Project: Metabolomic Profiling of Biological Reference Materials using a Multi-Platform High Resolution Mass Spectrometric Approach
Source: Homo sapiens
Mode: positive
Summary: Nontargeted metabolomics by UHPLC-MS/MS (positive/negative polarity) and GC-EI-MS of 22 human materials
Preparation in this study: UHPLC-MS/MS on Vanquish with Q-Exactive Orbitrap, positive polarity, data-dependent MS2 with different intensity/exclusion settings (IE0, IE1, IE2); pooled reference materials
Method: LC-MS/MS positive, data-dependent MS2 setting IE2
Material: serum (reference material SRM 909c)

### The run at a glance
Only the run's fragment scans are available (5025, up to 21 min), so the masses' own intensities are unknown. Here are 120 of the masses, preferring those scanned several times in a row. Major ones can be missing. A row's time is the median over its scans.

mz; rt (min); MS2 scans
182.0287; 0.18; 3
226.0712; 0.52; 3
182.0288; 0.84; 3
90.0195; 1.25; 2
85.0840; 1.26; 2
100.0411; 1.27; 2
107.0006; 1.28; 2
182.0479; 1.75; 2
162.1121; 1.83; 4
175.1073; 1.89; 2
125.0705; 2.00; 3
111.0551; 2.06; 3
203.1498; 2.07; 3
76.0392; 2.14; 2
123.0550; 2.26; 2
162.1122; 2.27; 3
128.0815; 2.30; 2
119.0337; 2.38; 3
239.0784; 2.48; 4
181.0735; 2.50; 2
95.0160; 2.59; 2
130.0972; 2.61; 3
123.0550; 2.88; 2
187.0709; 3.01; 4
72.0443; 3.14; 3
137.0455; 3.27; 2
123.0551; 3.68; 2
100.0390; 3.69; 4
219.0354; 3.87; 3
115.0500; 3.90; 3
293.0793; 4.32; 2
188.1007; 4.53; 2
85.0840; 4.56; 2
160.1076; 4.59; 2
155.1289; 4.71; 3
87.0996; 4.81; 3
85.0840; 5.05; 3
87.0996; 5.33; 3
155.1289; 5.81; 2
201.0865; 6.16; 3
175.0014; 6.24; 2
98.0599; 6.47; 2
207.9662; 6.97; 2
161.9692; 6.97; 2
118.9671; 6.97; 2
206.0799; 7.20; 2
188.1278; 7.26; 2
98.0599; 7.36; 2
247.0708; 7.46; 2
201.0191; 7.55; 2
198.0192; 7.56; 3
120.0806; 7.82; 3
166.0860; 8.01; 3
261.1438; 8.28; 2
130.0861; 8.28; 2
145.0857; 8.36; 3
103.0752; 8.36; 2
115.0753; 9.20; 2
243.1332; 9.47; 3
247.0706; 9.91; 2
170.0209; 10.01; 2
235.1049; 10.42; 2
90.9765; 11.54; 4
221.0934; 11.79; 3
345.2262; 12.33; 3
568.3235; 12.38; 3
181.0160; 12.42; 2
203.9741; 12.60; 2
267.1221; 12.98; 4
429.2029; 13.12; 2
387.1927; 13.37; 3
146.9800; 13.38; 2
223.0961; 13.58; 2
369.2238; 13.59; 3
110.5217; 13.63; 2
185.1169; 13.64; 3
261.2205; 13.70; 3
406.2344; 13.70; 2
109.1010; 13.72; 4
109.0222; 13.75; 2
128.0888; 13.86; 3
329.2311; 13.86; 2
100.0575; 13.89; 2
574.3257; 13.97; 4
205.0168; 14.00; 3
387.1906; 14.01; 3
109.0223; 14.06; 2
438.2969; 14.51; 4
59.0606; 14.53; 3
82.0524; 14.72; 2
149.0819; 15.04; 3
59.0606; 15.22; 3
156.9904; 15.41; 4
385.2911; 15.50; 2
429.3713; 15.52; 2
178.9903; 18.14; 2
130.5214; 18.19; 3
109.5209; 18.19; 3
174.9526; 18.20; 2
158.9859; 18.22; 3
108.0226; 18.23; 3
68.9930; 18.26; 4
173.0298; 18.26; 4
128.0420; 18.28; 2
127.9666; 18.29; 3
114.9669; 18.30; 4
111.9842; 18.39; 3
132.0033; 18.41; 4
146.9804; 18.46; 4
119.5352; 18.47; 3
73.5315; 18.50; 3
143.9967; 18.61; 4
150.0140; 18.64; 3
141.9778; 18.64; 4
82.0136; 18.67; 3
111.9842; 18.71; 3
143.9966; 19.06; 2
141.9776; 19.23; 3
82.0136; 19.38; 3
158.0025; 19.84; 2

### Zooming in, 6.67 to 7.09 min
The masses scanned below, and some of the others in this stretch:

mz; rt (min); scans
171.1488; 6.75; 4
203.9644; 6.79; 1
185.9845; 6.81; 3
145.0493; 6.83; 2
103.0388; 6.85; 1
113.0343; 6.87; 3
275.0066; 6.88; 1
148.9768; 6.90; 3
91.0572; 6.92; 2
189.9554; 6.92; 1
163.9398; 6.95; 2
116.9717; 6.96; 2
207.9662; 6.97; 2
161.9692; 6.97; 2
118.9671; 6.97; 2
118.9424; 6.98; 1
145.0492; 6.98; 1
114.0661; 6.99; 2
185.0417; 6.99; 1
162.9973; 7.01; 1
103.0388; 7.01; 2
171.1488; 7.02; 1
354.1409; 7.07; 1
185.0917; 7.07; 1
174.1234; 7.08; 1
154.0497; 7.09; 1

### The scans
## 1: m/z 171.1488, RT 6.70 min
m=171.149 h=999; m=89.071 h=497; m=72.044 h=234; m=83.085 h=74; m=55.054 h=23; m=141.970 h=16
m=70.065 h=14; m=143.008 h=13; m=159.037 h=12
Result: C9H19N2O+; most likely C9H18N2O as [M+H]+. No structure assigned.
Possible structures for C9H18N2O [M+H]+ (probability):
3-Cyclohexyl-1,1-dimethylurea, CN(C)C(=O)NC1CCCCC1 0.28
none of these 0.72
Peak assignments:
55.054 C4H7+
72.044 C3H6NO+ (C6H13N lost)
83.085 C6H11+ (C3H8N2O lost)
89.071 C3H9N2O+ (C6H10 lost)
171.149 C9H19N2O+ (precursor)

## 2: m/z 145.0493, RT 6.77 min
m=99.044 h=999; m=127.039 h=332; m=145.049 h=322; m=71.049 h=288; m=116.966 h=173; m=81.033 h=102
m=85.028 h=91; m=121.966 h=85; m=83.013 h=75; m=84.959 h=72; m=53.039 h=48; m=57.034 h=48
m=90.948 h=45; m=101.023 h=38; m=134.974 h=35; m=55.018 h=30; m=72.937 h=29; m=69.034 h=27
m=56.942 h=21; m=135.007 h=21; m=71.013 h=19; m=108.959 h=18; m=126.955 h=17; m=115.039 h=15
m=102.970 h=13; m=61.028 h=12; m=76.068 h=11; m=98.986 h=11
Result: Ion formula C6H9O4+; adduct and structure open.
Peak assignments:
53.039 C4H5+ (C2H4O4 lost)
57.034 C3H5O+ (C3H4O3 lost)
71.049 C4H7O+ (C2H2O3 lost)
81.033 C5H5O+ (CH2O2 + H2O lost)
83.013 C4H3O2+ (C2H6O2 lost)
85.028 C4H5O2+ (C2H4O2 lost)
99.044 C5H7O2+ (CH2O2 lost)
127.039 C6H7O3+ (H2O lost)
145.049 C6H9O4+ (precursor)

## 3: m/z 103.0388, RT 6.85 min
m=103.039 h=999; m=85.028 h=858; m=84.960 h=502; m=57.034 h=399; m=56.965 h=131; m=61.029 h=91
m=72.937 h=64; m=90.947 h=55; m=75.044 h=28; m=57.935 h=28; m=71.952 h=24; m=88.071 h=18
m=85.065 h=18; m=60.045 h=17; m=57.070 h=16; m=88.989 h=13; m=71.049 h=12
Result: C4H7O3+; most likely C4H6O3 as [M+H]+. No structure assigned.
Possible structures for C4H6O3 [M+H]+ (probability):
Acetoacetic acid, CC(=O)CC(=O)O 0.09
O=C1CC(O)CO1 0.06
3,4-dihydroxybut-3-en-2-one, CC(=O)C(O)=CO 0.05
none of these 0.80
Peak assignments:
57.034 C3H5O+ (CH2O2 lost)
61.029 C2H5O2+ (C2H2O lost)
85.028 C4H5O2+ (H2O lost)
103.039 C4H7O3+ (precursor)

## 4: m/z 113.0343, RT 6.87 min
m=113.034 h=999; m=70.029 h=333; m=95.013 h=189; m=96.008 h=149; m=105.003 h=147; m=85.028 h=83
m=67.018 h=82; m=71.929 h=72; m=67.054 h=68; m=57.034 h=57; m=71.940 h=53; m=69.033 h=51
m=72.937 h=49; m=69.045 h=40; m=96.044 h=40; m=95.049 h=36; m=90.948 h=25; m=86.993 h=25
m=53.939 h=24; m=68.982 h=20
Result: C4H5N2O2+; most likely C4H4N2O2 as [M+H]+. No structure assigned.

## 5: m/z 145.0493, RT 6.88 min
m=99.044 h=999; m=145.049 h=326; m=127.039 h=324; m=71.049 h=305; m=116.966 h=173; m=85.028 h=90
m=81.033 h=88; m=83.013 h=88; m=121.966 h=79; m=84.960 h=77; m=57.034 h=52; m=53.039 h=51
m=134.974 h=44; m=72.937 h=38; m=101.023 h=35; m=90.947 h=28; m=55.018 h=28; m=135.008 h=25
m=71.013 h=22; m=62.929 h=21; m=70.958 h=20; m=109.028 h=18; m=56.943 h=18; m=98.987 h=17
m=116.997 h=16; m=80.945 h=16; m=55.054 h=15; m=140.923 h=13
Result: Ion formula C6H9O4+; adduct and structure open.
Peak assignments:
53.039 C4H5+ (C2H4O4 lost)
57.034 C3H5O+ (C3H4O3 lost)
71.049 C4H7O+ (C2H2O3 lost)
81.033 C5H5O+ (CH2O2 + H2O lost)
83.013 C4H3O2+ (C2H6O2 lost)
85.028 C4H5O2+ (C2H4O2 lost)
99.044 C5H7O2+ (CH2O2 lost)
127.039 C6H7O3+ (H2O lost)
145.049 C6H9O4+ (precursor)

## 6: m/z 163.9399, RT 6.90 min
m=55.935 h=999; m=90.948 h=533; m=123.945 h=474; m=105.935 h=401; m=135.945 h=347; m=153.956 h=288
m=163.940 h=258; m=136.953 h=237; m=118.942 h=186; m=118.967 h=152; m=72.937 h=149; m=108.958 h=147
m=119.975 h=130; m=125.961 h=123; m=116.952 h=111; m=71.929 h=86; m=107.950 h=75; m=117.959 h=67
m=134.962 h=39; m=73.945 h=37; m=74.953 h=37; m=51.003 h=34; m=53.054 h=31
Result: Likely inorganic or metal-containing ion.

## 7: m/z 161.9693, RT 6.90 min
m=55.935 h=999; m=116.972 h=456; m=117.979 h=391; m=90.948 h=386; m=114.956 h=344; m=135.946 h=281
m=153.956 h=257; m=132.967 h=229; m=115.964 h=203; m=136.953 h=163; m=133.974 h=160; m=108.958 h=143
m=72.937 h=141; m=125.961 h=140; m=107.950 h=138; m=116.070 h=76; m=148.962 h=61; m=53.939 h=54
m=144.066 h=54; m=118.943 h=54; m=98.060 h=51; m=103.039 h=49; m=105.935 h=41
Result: Likely inorganic or metal-containing ion.

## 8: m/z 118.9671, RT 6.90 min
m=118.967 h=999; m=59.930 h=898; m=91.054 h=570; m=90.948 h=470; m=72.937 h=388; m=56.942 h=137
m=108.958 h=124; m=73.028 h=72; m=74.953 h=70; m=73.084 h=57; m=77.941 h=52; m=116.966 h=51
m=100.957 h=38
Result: Likely inorganic or metal-containing ion.

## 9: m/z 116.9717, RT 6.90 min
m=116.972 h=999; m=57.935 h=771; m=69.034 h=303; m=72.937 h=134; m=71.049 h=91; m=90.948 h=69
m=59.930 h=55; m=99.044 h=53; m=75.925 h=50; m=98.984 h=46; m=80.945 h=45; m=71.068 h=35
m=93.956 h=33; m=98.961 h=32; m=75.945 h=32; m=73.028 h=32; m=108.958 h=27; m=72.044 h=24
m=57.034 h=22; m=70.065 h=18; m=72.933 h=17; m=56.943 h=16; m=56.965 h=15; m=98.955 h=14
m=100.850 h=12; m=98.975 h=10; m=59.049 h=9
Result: Likely inorganic or metal-containing ion.

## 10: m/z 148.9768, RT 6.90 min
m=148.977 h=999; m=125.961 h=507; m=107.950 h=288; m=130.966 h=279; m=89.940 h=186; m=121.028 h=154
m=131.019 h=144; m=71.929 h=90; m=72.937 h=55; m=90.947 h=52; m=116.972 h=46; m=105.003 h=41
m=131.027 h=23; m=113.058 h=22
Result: Likely inorganic or metal-containing ion.

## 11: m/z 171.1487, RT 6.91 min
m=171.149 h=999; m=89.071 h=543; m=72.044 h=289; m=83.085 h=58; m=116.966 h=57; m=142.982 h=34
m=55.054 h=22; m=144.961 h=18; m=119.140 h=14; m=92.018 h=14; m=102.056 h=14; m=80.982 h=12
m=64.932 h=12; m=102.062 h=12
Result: C9H19N2O+; most likely C9H18N2O as [M+H]+. No structure assigned.
Possible structures for C9H18N2O [M+H]+ (probability):
3-Cyclohexyl-1,1-dimethylurea, CN(C)C(=O)NC1CCCCC1 0.28
none of these 0.72
Peak assignments:
55.054 C4H7+
72.044 C3H6NO+ (C6H13N lost)
83.085 C6H11+ (C3H8N2O lost)
89.071 C3H9N2O+ (C6H10 lost)
171.149 C9H19N2O+ (precursor)

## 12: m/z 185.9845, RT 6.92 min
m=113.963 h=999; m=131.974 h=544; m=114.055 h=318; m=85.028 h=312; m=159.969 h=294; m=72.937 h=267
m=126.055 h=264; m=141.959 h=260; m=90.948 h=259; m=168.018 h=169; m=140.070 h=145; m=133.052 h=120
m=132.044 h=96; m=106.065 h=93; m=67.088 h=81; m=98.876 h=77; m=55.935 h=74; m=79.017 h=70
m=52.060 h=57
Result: Likely iron adduct ion: FeC5H8NO3+.

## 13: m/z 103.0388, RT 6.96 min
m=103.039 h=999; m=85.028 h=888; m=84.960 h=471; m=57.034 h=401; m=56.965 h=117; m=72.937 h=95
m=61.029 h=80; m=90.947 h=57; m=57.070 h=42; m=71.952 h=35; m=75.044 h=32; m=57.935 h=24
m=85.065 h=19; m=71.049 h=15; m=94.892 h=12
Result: C4H7O3+; most likely C4H6O3 as [M+H]+. No structure assigned.
Possible structures for C4H6O3 [M+H]+ (probability):
Acetoacetic acid, CC(=O)CC(=O)O 0.09
O=C1CC(O)CO1 0.06
3,4-dihydroxybut-3-en-2-one, CC(=O)C(O)=CO 0.05
none of these 0.80
Peak assignments:
57.034 C3H5O+ (CH2O2 lost)
61.029 C2H5O2+ (C2H2O lost)
85.028 C4H5O2+ (H2O lost)
103.039 C4H7O3+ (precursor)

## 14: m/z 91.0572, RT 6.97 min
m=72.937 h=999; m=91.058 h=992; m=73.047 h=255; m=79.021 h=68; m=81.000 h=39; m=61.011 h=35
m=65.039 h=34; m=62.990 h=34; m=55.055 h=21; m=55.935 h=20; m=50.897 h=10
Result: Ion formula probably C4H11S+. May be an in-source fragment.

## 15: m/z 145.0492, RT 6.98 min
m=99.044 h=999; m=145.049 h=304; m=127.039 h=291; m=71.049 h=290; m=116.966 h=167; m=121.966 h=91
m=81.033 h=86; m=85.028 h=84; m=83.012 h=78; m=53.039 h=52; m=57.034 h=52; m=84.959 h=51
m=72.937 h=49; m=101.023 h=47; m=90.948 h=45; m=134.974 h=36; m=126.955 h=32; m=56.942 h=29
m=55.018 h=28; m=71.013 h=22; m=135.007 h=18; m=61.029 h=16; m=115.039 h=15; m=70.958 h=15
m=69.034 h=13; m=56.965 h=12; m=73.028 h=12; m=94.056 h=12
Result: Ion formula C6H9O4+; adduct and structure open.
Peak assignments:
53.039 C4H5+ (C2H4O4 lost)
57.034 C3H5O+ (C3H4O3 lost)
71.049 C4H7O+ (C2H2O3 lost)
81.033 C5H5O+ (CH2O2 + H2O lost)
83.012 C4H3O2+ (C2H6O2 lost)
85.028 C4H5O2+ (C2H4O2 lost)
99.044 C5H7O2+ (CH2O2 lost)
101.023 C4H5O3+ (C2H4O lost)
127.039 C6H7O3+ (H2O lost)
145.049 C6H9O4+ (precursor)

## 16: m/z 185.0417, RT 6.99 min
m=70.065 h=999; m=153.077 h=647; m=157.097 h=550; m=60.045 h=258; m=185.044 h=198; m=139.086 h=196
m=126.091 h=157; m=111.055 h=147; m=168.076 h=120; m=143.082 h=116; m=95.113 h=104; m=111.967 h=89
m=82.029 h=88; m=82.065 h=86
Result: Low-mass fragments fit 111.055 C5H7N2O+.

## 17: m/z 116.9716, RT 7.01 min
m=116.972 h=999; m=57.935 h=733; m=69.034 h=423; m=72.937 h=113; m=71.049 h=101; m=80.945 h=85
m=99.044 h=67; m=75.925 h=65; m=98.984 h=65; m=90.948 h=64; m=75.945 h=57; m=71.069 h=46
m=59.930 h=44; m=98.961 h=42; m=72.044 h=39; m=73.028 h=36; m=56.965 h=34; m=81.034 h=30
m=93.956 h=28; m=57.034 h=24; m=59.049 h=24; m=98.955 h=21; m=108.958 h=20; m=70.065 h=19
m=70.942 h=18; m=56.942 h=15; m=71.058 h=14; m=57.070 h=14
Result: Likely inorganic or metal-containing ion.

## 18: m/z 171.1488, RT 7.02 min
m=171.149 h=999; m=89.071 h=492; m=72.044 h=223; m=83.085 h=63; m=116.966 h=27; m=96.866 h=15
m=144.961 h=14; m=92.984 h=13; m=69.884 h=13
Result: C9H19N2O+; most likely C9H18N2O as [M+H]+. No structure assigned.
Possible structures for C9H18N2O [M+H]+ (probability):
3-Cyclohexyl-1,1-dimethylurea, CN(C)C(=O)NC1CCCCC1 0.28
none of these 0.72
Peak assignments:
72.044 C3H6NO+ (C6H13N lost)
83.085 C6H11+ (C3H8N2O lost)
89.071 C3H9N2O+ (C6H10 lost)
171.149 C9H19N2O+ (precursor)

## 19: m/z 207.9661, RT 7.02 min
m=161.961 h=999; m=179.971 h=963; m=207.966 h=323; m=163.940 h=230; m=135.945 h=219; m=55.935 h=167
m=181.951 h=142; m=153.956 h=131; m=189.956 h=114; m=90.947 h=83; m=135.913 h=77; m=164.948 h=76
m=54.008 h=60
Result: Likely inorganic or metal-containing ion.

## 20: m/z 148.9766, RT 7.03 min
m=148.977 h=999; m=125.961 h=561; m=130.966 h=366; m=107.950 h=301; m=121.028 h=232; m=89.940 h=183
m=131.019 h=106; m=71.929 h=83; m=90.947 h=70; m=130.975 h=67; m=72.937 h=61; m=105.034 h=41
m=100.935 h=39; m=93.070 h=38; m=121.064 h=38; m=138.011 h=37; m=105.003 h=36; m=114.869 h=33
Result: Likely inorganic or metal-containing ion.

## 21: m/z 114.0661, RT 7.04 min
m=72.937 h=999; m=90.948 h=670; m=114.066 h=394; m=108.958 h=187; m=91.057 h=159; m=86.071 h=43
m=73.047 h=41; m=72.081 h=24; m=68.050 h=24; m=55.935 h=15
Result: Ion formula probably C4H8N3O+. May be an in-source fragment. Some main peaks are unassigned, so the spectrum may be mixed.

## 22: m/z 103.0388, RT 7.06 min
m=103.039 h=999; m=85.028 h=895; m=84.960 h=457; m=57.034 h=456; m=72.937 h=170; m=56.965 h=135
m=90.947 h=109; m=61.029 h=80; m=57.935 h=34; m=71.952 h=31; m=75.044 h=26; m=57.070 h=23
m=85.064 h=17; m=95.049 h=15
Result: C4H7O3+; most likely C4H6O3 as [M+H]+. No structure assigned.
Possible structures for C4H6O3 [M+H]+ (probability):
Acetoacetic acid, CC(=O)CC(=O)O 0.09
O=C1CC(O)CO1 0.06
3,4-dihydroxybut-3-en-2-one, CC(=O)C(O)=CO 0.05
none of these 0.80
Peak assignments:
57.034 C3H5O+ (CH2O2 lost)
61.029 C2H5O2+ (C2H2O lost)
85.028 C4H5O2+ (H2O lost)
103.039 C4H7O3+ (precursor)

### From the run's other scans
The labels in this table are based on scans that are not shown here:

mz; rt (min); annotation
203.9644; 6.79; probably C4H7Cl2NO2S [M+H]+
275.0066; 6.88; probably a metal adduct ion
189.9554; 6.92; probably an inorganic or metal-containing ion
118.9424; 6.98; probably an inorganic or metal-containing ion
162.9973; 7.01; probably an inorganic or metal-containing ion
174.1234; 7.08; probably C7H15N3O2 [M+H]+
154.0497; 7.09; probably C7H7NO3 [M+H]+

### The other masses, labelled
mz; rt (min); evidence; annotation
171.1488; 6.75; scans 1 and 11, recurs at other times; probably C9H18N2O [M+H]+ (perhaps background, or a peak's tail)
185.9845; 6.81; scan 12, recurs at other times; probably an iron adduct ion (perhaps background, or a peak's tail)
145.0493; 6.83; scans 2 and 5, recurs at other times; C6H9O4+ (perhaps background, or a peak's tail)
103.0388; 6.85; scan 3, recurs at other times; probably C4H6O3 [M+H]+ (perhaps background, or a peak's tail)
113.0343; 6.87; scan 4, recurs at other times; probably C4H4N2O2 [M+H]+ (perhaps background, or a peak's tail)
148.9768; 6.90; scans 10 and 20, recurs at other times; probably an inorganic or metal-containing ion (perhaps background, or a peak's tail)
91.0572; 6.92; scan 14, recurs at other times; tentatively C4H11S+ (perhaps background, or a peak's tail)
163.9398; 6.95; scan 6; probably an inorganic or metal-containing ion
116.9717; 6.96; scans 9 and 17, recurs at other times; probably an inorganic or metal-containing ion (perhaps background, or a peak's tail)
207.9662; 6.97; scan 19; probably an inorganic or metal-containing ion
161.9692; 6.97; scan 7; probably an inorganic or metal-containing ion
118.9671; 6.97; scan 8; probably an inorganic or metal-containing ion
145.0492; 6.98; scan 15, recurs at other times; C6H9O4+ (perhaps background, or a peak's tail)
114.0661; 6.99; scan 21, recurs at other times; tentatively C4H8N3O+ (the spectrum may be mixed) (perhaps background, or a peak's tail)
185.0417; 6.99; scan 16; unknown
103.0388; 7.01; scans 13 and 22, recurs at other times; probably C4H6O3 [M+H]+ (perhaps background, or a peak's tail)
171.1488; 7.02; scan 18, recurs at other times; probably C9H18N2O [M+H]+ (perhaps background, or a peak's tail)
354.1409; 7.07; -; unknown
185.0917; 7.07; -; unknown